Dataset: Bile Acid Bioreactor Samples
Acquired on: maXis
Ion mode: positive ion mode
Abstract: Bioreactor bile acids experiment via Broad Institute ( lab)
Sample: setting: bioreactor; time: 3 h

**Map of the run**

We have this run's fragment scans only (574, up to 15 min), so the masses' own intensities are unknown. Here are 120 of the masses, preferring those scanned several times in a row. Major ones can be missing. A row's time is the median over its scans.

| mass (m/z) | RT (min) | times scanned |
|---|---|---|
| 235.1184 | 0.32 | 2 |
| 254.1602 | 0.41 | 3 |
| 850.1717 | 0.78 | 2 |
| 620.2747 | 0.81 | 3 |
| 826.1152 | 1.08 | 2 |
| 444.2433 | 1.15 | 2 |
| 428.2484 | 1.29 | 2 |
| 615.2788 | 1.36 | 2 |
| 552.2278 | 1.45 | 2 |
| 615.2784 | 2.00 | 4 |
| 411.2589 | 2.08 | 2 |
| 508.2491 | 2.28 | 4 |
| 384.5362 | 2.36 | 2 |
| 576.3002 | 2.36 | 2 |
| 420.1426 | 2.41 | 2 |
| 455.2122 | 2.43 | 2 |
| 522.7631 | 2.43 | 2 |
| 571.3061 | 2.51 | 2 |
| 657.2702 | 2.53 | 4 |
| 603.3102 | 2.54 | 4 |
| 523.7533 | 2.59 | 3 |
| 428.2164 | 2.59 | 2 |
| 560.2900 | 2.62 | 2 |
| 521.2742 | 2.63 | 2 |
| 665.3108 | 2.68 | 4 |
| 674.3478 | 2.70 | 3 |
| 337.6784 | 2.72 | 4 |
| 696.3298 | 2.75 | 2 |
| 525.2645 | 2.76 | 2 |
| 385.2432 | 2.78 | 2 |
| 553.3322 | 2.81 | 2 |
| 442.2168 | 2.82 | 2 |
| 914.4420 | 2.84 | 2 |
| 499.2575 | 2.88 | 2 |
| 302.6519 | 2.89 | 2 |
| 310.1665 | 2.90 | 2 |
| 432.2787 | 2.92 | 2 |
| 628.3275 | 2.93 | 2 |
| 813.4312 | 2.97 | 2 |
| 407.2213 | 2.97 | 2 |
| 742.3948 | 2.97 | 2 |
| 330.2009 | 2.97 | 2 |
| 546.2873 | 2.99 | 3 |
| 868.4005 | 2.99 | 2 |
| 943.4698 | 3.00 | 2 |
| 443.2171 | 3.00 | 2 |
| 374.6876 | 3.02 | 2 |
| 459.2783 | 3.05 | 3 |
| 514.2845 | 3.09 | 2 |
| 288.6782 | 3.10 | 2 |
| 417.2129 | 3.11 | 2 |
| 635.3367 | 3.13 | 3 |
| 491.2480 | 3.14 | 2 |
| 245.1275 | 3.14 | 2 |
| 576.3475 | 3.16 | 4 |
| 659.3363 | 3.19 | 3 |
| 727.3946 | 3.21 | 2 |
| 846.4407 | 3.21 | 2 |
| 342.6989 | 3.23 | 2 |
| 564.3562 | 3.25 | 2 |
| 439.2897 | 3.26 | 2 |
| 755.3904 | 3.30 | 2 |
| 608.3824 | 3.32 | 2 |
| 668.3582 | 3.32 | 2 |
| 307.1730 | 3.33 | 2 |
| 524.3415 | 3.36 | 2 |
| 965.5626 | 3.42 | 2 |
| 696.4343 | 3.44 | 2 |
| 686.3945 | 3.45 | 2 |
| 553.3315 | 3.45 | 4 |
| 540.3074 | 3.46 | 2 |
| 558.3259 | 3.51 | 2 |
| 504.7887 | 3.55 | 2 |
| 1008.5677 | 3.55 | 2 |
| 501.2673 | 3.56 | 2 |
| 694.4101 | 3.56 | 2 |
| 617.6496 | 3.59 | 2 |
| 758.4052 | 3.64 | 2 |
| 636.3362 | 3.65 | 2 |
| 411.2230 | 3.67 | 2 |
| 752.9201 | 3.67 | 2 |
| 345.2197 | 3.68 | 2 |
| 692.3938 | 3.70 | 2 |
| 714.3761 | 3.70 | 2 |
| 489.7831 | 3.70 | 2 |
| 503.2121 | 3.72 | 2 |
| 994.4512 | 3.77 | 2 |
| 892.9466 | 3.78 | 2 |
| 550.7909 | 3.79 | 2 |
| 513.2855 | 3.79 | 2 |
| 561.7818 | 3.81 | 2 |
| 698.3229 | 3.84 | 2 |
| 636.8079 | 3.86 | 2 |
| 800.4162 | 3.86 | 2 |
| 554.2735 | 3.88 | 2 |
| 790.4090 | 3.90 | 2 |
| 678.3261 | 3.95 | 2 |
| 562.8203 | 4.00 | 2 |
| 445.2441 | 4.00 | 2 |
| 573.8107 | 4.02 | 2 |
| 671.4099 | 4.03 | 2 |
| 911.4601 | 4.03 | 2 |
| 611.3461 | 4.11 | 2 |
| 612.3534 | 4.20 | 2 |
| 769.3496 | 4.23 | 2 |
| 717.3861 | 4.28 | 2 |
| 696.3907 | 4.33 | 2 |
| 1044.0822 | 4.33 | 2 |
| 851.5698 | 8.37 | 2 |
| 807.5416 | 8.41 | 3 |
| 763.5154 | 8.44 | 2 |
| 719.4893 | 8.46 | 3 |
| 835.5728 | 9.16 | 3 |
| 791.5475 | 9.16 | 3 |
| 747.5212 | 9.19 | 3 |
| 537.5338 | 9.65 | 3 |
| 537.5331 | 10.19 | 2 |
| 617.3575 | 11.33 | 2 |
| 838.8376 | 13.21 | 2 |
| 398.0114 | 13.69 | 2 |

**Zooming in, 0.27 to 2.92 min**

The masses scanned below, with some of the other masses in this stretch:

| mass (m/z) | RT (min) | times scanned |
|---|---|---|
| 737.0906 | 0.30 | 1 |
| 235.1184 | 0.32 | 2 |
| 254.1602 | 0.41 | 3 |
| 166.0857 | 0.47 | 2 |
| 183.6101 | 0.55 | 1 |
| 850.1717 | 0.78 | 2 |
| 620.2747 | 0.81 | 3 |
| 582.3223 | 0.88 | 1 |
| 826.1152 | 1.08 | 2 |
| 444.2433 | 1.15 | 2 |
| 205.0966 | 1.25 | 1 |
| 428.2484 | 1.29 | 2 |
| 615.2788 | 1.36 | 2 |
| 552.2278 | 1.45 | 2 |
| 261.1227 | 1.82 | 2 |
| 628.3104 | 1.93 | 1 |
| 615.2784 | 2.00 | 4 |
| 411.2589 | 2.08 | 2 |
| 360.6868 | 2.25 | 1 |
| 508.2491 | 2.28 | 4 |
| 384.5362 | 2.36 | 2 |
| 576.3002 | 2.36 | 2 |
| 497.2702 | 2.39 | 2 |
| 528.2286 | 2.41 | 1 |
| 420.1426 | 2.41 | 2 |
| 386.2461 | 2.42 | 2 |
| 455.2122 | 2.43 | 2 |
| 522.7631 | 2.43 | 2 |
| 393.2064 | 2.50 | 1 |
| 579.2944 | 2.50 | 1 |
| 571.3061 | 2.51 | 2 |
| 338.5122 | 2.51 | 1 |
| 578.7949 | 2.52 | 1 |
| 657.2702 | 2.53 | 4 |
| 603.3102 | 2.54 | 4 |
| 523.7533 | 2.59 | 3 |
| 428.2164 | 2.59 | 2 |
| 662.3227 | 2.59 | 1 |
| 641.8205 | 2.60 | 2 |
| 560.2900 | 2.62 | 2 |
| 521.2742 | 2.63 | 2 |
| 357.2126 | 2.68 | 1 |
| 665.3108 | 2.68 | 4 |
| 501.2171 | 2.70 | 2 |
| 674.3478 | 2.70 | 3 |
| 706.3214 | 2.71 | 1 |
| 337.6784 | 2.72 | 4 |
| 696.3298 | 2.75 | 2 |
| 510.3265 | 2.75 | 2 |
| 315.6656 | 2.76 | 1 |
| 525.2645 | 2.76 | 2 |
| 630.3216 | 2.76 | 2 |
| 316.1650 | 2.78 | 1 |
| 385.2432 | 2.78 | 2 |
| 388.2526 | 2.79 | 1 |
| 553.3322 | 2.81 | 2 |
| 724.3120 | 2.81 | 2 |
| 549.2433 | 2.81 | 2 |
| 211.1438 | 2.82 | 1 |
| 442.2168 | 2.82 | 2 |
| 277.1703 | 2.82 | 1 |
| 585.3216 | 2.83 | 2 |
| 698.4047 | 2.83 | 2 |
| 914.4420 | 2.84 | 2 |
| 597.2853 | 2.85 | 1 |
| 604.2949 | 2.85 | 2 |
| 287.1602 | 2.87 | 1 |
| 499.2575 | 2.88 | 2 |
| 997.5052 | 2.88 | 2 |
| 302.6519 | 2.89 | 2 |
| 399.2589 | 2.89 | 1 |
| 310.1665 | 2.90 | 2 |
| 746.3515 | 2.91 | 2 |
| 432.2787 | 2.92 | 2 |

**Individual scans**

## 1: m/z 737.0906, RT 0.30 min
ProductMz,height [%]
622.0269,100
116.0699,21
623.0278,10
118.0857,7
Small ions: 118.0857 C5H12NO2+, 116.0699 C5H10NO2+.

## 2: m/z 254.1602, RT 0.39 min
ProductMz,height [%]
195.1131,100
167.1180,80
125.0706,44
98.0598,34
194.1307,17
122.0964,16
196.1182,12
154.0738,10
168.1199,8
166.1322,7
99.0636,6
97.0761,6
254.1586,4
[M+H]+ of C11H19N5O2; a weak lead is Verpacamide A, NC(N)=NCCCC1NC(=O)C2CCCN2C1=O or something close to it. Likely class: Carboxylic acids and derivatives.
Assigned peaks: 97.0761 C5H9N2+ loss of C6H11N3O2 | 98.0598 C5H8NO+ loss of C6H12N4O | 122.0964 C8H12N+ loss of C3H8N4O2 | 125.0706 C6H9N2O+ loss of C5H11N3O | 166.1322 C9H16N3+ loss of C2H4N2O2 | 167.1180 C9H15N2O+ loss of C2H5N3O | 194.1307 C10H16N3O+ loss of CH4N2O | 195.1131 C10H15N2O2+ loss of CH5N3 | 254.1586 precursor

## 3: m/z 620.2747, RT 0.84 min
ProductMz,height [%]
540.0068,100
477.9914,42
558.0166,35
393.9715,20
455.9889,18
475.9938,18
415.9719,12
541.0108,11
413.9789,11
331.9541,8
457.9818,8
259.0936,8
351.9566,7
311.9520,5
Composition C25H42N5O13+; not identified further. A better scan would help confirm this. Much of the strong signal is not assigned to this ion.

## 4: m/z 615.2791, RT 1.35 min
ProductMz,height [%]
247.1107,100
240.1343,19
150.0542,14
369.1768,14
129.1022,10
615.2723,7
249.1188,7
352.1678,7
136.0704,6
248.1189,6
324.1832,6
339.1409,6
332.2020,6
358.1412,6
Likely formula C26H42N6O9S ([M+H]+, ion C26H43N6O9S+).
Candidates for C26H42N6O9S [M+H]+, with the chance of each: CSCCC(NC(=O)C1CCCN1C(=O)C(CCC(=O)O)NC(=O)C(CCCCN)NC(=O)C1CCC(=O)N1)C(=O)O (in silico) (21%) | other (79%)
Assigned peaks: 129.1022 C6H13N2O+ | 150.0542 C8H8NO2+ | 240.1343 C11H18N3O3+

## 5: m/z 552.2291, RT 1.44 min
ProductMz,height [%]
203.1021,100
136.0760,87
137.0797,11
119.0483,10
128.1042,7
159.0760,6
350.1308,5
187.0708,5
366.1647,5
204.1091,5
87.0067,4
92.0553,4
[M+H]+ of C24H33N5O10; a weak lead is CC(NC(=O)C(N)CC(=O)O)C(=O)NC(Cc1ccc(O)cc1)C(=O)N1CCCC1C(=O)NC(CO)C(=O)O or something close to it.
Assigned peaks: 87.0067 C3H3O3+ | 119.0483 C8H7O+ | 136.0760 C8H10NO+ | 159.0760 C6H11N2O3+ | 187.0708 C7H11N2O4+ | 203.1021 C8H15N2O4+ | 204.1091 C6H14N5O3+

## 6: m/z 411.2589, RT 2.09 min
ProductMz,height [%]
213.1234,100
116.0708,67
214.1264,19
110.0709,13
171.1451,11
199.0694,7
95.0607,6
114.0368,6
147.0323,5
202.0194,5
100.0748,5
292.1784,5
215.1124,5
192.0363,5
[M+H]+ of C20H34N4O5; probably CC(C)C(N)C(=O)NC(C(=O)N1CCCC1C(=O)N1CCCC1C(=O)O)C(C)C or a near isomer.
Assigned peaks: 95.0607 C5H7N2+ | 100.0748 C5H10NO+ | 110.0709 C5H8N3+ | 116.0708 C5H10NO2+ | 199.0694 C8H11N2O4+ | 213.1234 C10H17N2O3+ loss of C10H18N2O2 | 215.1124 C8H15N4O3+ loss of C12H20O2

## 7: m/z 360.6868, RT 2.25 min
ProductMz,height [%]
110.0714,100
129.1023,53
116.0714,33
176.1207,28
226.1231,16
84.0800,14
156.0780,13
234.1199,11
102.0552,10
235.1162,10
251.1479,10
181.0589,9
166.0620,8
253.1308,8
Small ions: 116.0714 C5H10NO2+, 102.0552 C4H8NO2+, 84.0800 C5H10N+.

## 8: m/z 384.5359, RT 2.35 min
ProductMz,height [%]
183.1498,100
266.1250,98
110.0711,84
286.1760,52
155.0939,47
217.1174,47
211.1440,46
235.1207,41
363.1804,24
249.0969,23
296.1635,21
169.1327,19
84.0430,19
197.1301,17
No confident match or formula.

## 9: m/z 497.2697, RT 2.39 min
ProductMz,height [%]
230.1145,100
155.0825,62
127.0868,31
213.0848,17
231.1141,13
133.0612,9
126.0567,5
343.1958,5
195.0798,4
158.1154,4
[M+H]+ of C22H36N6O7; a weak lead is CCC(C)C(NC(=O)C1CCCN1C(=O)CN)C(=O)N1CCCC1C(=O)NC(CC(N)=O)C(=O)O or something close to it.
Assigned peaks: 126.0567 C6H8NO2+ | 127.0868 C6H11N2O+ | 133.0612 C4H9N2O3+ | 155.0825 C7H11N2O2+ | 195.0798 C14H11O+ | 230.1145 C9H16N3O4+

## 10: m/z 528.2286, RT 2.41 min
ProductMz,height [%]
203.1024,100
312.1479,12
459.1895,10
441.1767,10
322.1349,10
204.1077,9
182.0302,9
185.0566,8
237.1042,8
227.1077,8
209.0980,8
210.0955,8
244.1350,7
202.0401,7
Ion formula probably C22H34N5O10+. A better scan would help confirm this.
Assigned peaks: 185.0566 C7H9N2O4+ | 203.1024 C8H15N2O4+ | 209.0980 C15H13O+ | 227.1077 C15H15O2+ | 237.1042 C15H13N2O+ | 244.1350 C15H18NO2+ | 322.1349 C10H20N5O7+

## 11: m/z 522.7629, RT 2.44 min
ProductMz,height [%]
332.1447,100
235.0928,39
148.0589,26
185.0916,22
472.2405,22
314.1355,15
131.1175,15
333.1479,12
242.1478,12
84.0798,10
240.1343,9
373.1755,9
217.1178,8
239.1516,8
Small ions: 84.0798 C5H10N+.

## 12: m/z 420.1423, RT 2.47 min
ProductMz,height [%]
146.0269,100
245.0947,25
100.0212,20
Likely formula C16H25N3O8S ([M+H]+, ion C16H26N3O8S+).
Assigned peaks: 100.0212 C4H6NS+ | 146.0269 C5H8NO2S+

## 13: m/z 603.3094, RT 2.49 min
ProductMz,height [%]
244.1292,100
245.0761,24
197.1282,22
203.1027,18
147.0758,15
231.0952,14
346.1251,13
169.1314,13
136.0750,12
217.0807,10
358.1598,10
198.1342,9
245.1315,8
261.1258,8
[M+H]+ of C29H42N6O8; probably CC(C)C(N)C(=O)N1CCCC1C(=O)NC(Cc1ccc(O)cc1)C(=O)N1CCCC1C(=O)NC(CCC(N)=O)C(=O)O or a near isomer.
Assigned peaks: 136.0750 C8H10NO+ | 147.0758 C5H11N2O3+ | 197.1282 C10H17N2O2+ | 244.1292 C10H18N3O4+ | 358.1598 C15H24N3O7+

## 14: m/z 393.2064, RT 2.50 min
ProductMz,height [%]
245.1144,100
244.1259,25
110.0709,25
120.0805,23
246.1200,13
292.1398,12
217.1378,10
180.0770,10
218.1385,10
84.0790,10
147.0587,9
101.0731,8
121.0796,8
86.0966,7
Formula candidates: C17H33N2O6S+, score 0.13. Small ions: 86.0966 C5H12N+, 84.0790 C5H10N+.

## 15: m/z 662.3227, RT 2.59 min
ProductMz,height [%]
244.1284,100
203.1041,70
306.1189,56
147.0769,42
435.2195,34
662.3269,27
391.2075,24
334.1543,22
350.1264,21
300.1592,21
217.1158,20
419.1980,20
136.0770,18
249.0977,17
Likely formula C29H43N9O9 ([M+H]+, ion C29H44N9O9+). A better scan would help confirm this.
Candidates for C29H43N9O9 [M+H]+, with the chance of each: CC(C)CC(NC(=O)CNC(=O)C(Cc1cnc[nH]1)NC(=O)C1CCC(=O)N1)C(=O)N1CCCC1C(=O)NC(CCC(N)=O)C(=O)O (in silico) (9%) | CCC(C)C(NC(=O)CNC(=O)C(Cc1cnc[nH]1)NC(=O)C1CCC(=O)N1)C(=O)N1CCCC1C(=O)NC(CCC(N)=O)C(=O)O (in silico) (7%) | other (84%)
Assigned peaks: 136.0770 C8H10NO+ | 147.0769 C5H11N2O3+ | 662.3269 precursor

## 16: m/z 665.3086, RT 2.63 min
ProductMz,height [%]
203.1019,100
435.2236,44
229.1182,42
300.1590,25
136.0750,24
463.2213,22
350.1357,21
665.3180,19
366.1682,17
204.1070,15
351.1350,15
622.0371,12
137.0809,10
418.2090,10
Likely formula C30H44N6O11 ([M+H]+, ion C30H45N6O11+).
Assigned peaks: 136.0750 C8H10NO+ | 300.1590 C18H22NO3+ | 665.3180 precursor

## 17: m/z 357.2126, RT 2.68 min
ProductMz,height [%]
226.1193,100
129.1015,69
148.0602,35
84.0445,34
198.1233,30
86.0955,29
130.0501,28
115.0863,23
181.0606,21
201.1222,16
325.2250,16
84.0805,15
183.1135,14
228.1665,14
Ion formula probably C16H29N4O5+.
Assigned peaks: 84.0445 C4H6NO+ | 84.0805 C5H10N+ | 86.0955 C5H12N+ | 115.0863 C5H11N2O+ | 129.1015 C6H13N2O+ | 130.0501 C5H8NO3+ | 148.0602 C5H10NO4+ | 181.0606 C8H9N2O3+ loss of C8H20N2O2 | 183.1135 C9H15N2O2+ loss of C7H14N2O3 | 198.1233 C9H16N3O2+ loss of C7H13NO3 | 201.1222 C9H17N2O3+ loss of C7H12N2O2 | 226.1193 C10H16N3O3+ loss of C6H13NO2

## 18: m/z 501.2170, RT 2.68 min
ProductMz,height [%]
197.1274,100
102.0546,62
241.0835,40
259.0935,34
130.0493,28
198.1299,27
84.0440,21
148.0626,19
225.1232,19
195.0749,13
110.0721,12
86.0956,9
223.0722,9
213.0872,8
Likely formula C21H32N4O10 ([M+H]+, ion C21H33N4O10+).
Candidates for C21H32N4O10 [M+H]+, with the chance of each: CC(C)CC(NC(=O)C1CCC(=O)N1)C(=O)NC(CCC(=O)O)C(=O)NC(CCC(=O)O)C(=O)O (in silico) (8%) | CCC(C)C(NC(=O)C1CCC(=O)N1)C(=O)NC(CCC(=O)O)C(=O)NC(CCC(=O)O)C(=O)O (in silico) (7%) | other (85%)
Assigned peaks: 84.0440 C4H6NO+ | 86.0956 C5H12N+ | 102.0546 C4H8NO2+ | 110.0721 C5H8N3+ | 130.0493 C5H8NO3+ | 195.0749 C9H11N2O3+ | 197.1274 C10H17N2O2+ | 213.0872 C9H13N2O4+ | 223.0722 C10H11N2O4+ | 225.1232 C11H17N2O3+

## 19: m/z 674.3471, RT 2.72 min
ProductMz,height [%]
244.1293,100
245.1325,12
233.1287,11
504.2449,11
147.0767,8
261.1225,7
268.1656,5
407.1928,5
[M+H]+ of C32H47N7O9; a weak lead is CC(N)C(=O)NC(C(=O)N1CCCC1C(=O)NC(Cc1ccc(O)cc1)C(=O)N1CCCC1C(=O)NC(CCC(N)=O)C(=O)O)C(C)C or something close to it.
Assigned peaks: 147.0767 C5H11N2O3+ | 233.1287 C13H17N2O2+ | 261.1225 C14H17N2O3+ | 268.1656 C13H22N3O3+

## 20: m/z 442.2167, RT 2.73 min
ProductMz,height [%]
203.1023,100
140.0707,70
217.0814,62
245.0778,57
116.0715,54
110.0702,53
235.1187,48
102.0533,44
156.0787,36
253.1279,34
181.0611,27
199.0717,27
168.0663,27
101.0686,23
Small ions: 116.0715 C5H10NO2+, 102.0533 C4H8NO2+.

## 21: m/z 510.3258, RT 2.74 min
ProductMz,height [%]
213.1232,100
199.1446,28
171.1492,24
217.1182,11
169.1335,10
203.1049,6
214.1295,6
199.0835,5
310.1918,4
[M+H]+ of C25H43N5O6; probably CC(C)C(N)C(=O)NC(C(=O)NC(C(=O)N1CCCC1C(=O)N1CCCC1C(=O)O)C(C)C)C(C)C or a near isomer.
Assigned peaks: 169.1335 C9H17N2O+ | 171.1492 C9H19N2O+ | 199.0835 C7H11N4O3+ | 199.1446 C10H19N2O2+ | 213.1232 C10H17N2O3+ | 217.1182 C9H17N2O4+

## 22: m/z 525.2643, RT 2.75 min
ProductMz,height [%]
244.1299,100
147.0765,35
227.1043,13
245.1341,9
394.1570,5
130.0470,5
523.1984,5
Likely formula C23H36N6O8 ([M+H]+, ion C23H37N6O8+). Likely class: Polypeptides.
Candidates for C23H36N6O8 [M+H]+, with the chance of each: CC(C)CC(NC(=O)CNC(=O)C1CCC(=O)N1)C(=O)N1CCCC1C(=O)NC(CCC(N)=O)C(=O)O (in silico) (6%) | CCC(C)C(NC(=O)CNC(=O)C1CCC(=O)N1)C(=O)N1CCCC1C(=O)NC(CCC(N)=O)C(=O)O (in silico) (4%) | other (90%)
Assigned peaks: 147.0765 C5H11N2O3+ | 244.1299 C10H18N3O4+ | 394.1570 C18H24N3O7+ loss of C5H13N3O

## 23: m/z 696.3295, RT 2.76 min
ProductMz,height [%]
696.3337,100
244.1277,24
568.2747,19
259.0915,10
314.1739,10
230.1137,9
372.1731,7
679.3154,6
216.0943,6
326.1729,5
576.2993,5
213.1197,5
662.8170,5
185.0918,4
Appears at about the same time as scan 19, and the two masses fit one molecule, C32H47N7O9, as [M+H]+ there and [M+Na]+ here. So this ion is probably C32H47N7NaO9+.

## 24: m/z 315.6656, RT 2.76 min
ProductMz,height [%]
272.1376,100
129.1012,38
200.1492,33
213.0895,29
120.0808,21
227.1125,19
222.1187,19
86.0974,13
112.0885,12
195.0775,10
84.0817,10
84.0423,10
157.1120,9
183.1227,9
Small ions: 86.0974 C5H12N+, 84.0817 C5H10N+.

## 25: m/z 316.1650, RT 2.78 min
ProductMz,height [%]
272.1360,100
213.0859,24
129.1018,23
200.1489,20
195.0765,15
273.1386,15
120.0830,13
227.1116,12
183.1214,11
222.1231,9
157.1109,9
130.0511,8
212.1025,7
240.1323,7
Formula candidates: C17H22N3O3+, score 0.39.

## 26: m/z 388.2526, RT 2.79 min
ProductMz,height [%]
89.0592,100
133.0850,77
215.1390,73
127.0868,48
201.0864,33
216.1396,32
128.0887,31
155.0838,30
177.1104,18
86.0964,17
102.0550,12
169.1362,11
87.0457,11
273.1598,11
[M+NH4]+ of C16H34O9, probably Octaethylene glycol, OCCOCCOCCOCCOCCOCCOCCOCCO. Likely class: Organooxygen compounds. A better scan would help confirm this.
Candidates for C16H34O9 [M+NH4]+, with the chance of each: Octaethylene glycol, OCCOCCOCCOCCOCCOCCOCCOCCO (83%) | other (17%)
Assigned peaks: 87.0457 C4H7O2+ | 89.0592 C4H9O2+ (*CCOCCO) | 133.0850 C6H13O3+ (*CCOCCOCCO) | 155.0838 C12H11+ | 177.1104 C8H17O4+ (*CCOCCOCCOCCO)

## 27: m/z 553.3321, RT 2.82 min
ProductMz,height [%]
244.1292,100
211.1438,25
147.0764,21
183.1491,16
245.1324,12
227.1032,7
[M+H]+ of C26H44N6O7; a weak lead is CC(C)CC(N)C(=O)N1CCCC1C(=O)NC(C(=O)N1CCCC1C(=O)NC(CCC(N)=O)C(=O)O)C(C)C or something close to it.
Assigned peaks: 147.0764 C5H11N2O3+ | 183.1491 C10H19N2O+ | 211.1438 C11H19N2O2+ | 244.1292 C10H18N3O4+

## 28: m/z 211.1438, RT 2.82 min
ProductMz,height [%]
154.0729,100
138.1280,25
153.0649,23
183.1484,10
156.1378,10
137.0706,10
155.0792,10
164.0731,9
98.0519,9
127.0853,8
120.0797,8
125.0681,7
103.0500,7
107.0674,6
[M+H]+ of C11H18N2O2; a weak lead is Cyclo(proline-leucine), CC(C)CC1NC(=O)C2CCCN2C1=O or something close to it.
Candidates for C11H18N2O2 [M+H]+, with the chance of each: Cyclo(proline-leucine), CC(C)CC1NC(=O)C2CCCN2C1=O (39%) | other (61%)
Assigned peaks: 103.0500 C3H7N2O2+ loss of C8H12 | 120.0797 C8H10N+ loss of C3H9NO2 | 127.0853 C6H11N2O+ loss of C5H8O | 137.0706 C7H9N2O+ loss of C4H10O | 138.1280 C9H16N+ loss of C2H3NO2 | 153.0649 C7H9N2O2+ loss of C4H10 | 156.1378 C9H18NO+ loss of C2HNO | 183.1484 C10H19N2O+ loss of CO

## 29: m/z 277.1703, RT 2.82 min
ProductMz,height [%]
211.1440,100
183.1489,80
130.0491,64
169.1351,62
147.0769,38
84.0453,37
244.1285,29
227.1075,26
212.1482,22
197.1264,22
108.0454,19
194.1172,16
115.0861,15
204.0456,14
Small ions: 115.0861 C5H11N2O+, 84.0453 C4H6NO+.

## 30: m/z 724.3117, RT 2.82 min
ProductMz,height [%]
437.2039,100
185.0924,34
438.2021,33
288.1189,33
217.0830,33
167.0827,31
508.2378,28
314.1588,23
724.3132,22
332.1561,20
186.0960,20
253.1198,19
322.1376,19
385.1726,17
Likely formula C31H45N7O13 ([M+H]+, ion C31H46N7O13+).
Candidates for C31H45N7O13 [M+H]+, with the chance of each: CC(NC(=O)C(CCC(=O)O)NC(=O)C(N)CO)C(=O)N1CCCC1C(=O)NC(CO)C(=O)NC(Cc1ccccc1)C(=O)NC(CO)C(=O)O (in silico) (16%) | CC(NC(=O)C(CO)NC(=O)C(N)CCC(=O)O)C(=O)N1CCCC1C(=O)NC(CO)C(=O)NC(Cc1ccccc1)C(=O)NC(CO)C(=O)O (in silico) (4%) | other (80%)
Assigned peaks: 167.0827 C8H11N2O2+ | 185.0924 C8H13N2O3+ | 724.3132 precursor

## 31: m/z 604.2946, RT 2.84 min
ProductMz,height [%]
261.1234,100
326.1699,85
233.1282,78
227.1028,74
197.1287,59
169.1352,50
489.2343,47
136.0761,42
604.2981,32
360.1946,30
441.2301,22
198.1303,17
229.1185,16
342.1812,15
[M+H]+ of C29H41N5O9; probably beta-casochemotide-1, CC(C)C(NC(=O)C1CCCN1C(=O)C(N)Cc1ccc(O)cc1)C(=O)NC(CCC(=O)O)C(=O)N1CCCC1C(=O)O or a near isomer.
Assigned peaks: 136.0761 C8H10NO+ | 169.1352 C9H17N2O+ | 197.1287 C10H17N2O2+ | 227.1028 C10H15N2O4+ | 229.1185 C10H17N2O4+ | 233.1282 C13H17N2O2+ | 261.1234 C14H17N2O3+ | 342.1812 C19H24N3O3+ | 489.2343 C24H33N4O7+ loss of C5H9NO2 | 604.2981 precursor

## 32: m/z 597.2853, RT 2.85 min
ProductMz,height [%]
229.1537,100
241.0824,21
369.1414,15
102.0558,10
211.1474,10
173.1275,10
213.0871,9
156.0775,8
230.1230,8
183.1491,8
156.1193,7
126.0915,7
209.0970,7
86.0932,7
Likely formula C26H40N6O10 ([M+H]+, ion C26H41N6O10+). A better scan would help confirm this.
Assigned peaks: 102.0558 C4H8NO2+ | 126.0915 C7H12NO+ | 156.0775 C6H10N3O2+ | 173.1275 C8H17N2O2+ | 183.1491 C10H19N2O+ | 211.1474 C16H19+ | 229.1537 C11H21N2O3+ | 230.1230 C8H16N5O3+ | 369.1414 C15H21N4O7+

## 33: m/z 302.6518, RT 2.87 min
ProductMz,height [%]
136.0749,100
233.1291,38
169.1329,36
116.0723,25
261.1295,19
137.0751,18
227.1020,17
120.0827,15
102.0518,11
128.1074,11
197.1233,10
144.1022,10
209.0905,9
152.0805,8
Unassigned.

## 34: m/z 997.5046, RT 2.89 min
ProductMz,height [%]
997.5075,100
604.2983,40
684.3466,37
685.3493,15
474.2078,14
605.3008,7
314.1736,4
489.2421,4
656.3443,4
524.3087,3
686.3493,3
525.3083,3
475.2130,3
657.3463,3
Ion formula probably C46H69N12O13+.

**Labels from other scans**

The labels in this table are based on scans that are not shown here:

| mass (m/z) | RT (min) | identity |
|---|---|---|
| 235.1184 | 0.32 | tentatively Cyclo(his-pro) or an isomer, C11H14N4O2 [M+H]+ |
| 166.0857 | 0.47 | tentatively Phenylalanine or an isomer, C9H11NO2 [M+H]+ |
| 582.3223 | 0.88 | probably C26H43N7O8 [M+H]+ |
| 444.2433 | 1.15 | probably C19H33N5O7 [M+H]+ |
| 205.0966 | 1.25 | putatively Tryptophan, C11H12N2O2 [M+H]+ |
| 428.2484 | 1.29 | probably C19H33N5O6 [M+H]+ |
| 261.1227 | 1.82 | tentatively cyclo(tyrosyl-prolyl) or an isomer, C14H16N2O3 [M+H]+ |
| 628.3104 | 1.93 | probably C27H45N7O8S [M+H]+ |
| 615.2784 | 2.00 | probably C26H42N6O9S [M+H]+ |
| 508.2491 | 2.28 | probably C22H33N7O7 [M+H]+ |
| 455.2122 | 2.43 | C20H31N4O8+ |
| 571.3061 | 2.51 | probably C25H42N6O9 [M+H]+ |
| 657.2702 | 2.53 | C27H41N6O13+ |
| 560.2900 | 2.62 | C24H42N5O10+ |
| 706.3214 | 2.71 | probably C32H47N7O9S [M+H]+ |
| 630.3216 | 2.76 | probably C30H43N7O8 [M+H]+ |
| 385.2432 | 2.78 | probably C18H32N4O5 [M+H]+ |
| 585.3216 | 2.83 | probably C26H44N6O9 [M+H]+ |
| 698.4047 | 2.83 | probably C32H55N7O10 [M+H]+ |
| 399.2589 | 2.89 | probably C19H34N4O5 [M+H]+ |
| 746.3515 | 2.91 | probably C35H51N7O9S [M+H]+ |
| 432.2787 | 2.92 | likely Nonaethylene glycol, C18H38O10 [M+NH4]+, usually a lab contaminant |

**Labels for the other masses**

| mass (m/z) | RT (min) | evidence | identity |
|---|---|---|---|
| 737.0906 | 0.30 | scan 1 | unlabelled |
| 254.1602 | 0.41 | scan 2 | tentatively Verpacamide A or an isomer, C11H19N5O2 [M+H]+ |
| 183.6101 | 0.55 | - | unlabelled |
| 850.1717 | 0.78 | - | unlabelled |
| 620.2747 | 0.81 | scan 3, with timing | probably C25H42N5O13+ (the spectrum may be mixed), though it may just be [M+K]+ of the molecule that gives 582.3223 (C26H43N7O8) |
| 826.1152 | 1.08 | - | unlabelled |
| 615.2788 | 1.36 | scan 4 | probably C26H42N6O9S [M+H]+ |
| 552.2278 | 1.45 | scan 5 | tentatively CC(NC(=O)C(N)CC(=O)O)C(=O)NC(Cc1ccc(O)cc1)C(=O)N1CCCC1C(=O)NC(CO)C(=O)O or an isomer, C24H33N5O10 [M+H]+ |
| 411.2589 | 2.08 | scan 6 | likely CC(C)C(N)C(=O)NC(C(=O)N1CCCC1C(=O)N1CCCC1C(=O)O)C(C)C or an isomer, C20H34N4O5 [M+H]+ |
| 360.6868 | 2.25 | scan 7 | unlabelled |
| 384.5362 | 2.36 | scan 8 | unlabelled |
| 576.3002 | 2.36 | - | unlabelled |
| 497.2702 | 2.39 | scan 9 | tentatively CCC(C)C(NC(=O)C1CCCN1C(=O)CN)C(=O)N1CCCC1C(=O)NC(CC(N)=O)C(=O)O or an isomer, C22H36N6O7 [M+H]+ |
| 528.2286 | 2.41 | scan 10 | tentatively C22H34N5O10+ |
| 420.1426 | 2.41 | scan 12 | probably C16H25N3O8S [M+H]+ |
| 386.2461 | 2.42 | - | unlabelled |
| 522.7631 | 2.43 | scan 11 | unlabelled |
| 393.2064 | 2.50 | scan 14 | unlabelled |
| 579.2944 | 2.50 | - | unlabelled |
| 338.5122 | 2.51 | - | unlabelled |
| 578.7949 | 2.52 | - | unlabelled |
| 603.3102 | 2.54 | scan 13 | likely CC(C)C(N)C(=O)N1CCCC1C(=O)NC(Cc1ccc(O)cc1)C(=O)N1CCCC1C(=O)NC(CCC(N)=O)C(=O)O or an isomer, C29H42N6O8 [M+H]+ |
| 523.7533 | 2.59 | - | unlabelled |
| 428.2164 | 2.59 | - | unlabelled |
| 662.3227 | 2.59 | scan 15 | probably C29H43N9O9 [M+H]+ |
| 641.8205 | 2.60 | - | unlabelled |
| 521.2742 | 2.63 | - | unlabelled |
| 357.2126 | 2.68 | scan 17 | tentatively C16H29N4O5+ |
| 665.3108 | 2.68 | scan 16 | probably C30H44N6O11 [M+H]+ |
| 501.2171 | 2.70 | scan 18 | probably C21H32N4O10 [M+H]+ |
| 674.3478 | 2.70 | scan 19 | tentatively CC(N)C(=O)NC(C(=O)N1CCCC1C(=O)NC(Cc1ccc(O)cc1)C(=O)N1CCCC1C(=O)NC(CCC(N)=O)C(=O)O)C(C)C or an isomer, C32H47N7O9 [M+H]+ |
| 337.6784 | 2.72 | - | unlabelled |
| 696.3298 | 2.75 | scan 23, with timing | probably [M+Na]+ of the molecule that gives 674.3478 (C32H47N7O9) |
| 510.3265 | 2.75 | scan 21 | likely CC(C)C(N)C(=O)NC(C(=O)NC(C(=O)N1CCCC1C(=O)N1CCCC1C(=O)O)C(C)C)C(C)C or an isomer, C25H43N5O6 [M+H]+ |
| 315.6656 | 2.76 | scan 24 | unlabelled |
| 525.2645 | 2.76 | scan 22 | probably C23H36N6O8 [M+H]+ |
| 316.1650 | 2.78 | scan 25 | unlabelled |
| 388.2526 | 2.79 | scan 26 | likely Octaethylene glycol, C16H34O9 [M+NH4]+, usually a lab contaminant |
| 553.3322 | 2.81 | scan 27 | tentatively CC(C)CC(N)C(=O)N1CCCC1C(=O)NC(C(=O)N1CCCC1C(=O)NC(CCC(N)=O)C(=O)O)C(C)C or an isomer, C26H44N6O7 [M+H]+ |
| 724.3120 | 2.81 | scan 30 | probably C31H45N7O13 [M+H]+ |
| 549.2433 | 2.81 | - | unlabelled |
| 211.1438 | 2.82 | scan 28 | tentatively Cyclo(proline-leucine) or an isomer, C11H18N2O2 [M+H]+ |
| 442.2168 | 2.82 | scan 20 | unlabelled |
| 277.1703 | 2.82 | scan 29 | unlabelled |
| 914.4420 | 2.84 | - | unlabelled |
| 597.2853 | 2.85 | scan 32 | probably C26H40N6O10 [M+H]+ |
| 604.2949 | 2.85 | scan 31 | likely beta-casochemotide-1 or an isomer, C29H41N5O9 [M+H]+ |
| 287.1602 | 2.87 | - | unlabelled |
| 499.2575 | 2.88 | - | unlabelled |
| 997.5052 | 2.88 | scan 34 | tentatively C46H69N12O13+ |
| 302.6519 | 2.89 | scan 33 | unlabelled |
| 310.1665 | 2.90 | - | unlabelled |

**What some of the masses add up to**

- At 2.70 min, 2 masses probably come from one molecule, tentatively CC(N)C(=O)NC(C(=O)N1CCCC1C(=O)NC(Cc1ccc(O)cc1)C(=O)N1CCCC1C(=O)NC(CCC(N)=O)C(=O)O)C(C)C or an isomer (C32H47N7O9): 674.3478 [M+H]+ and 696.3298 [M+Na]+.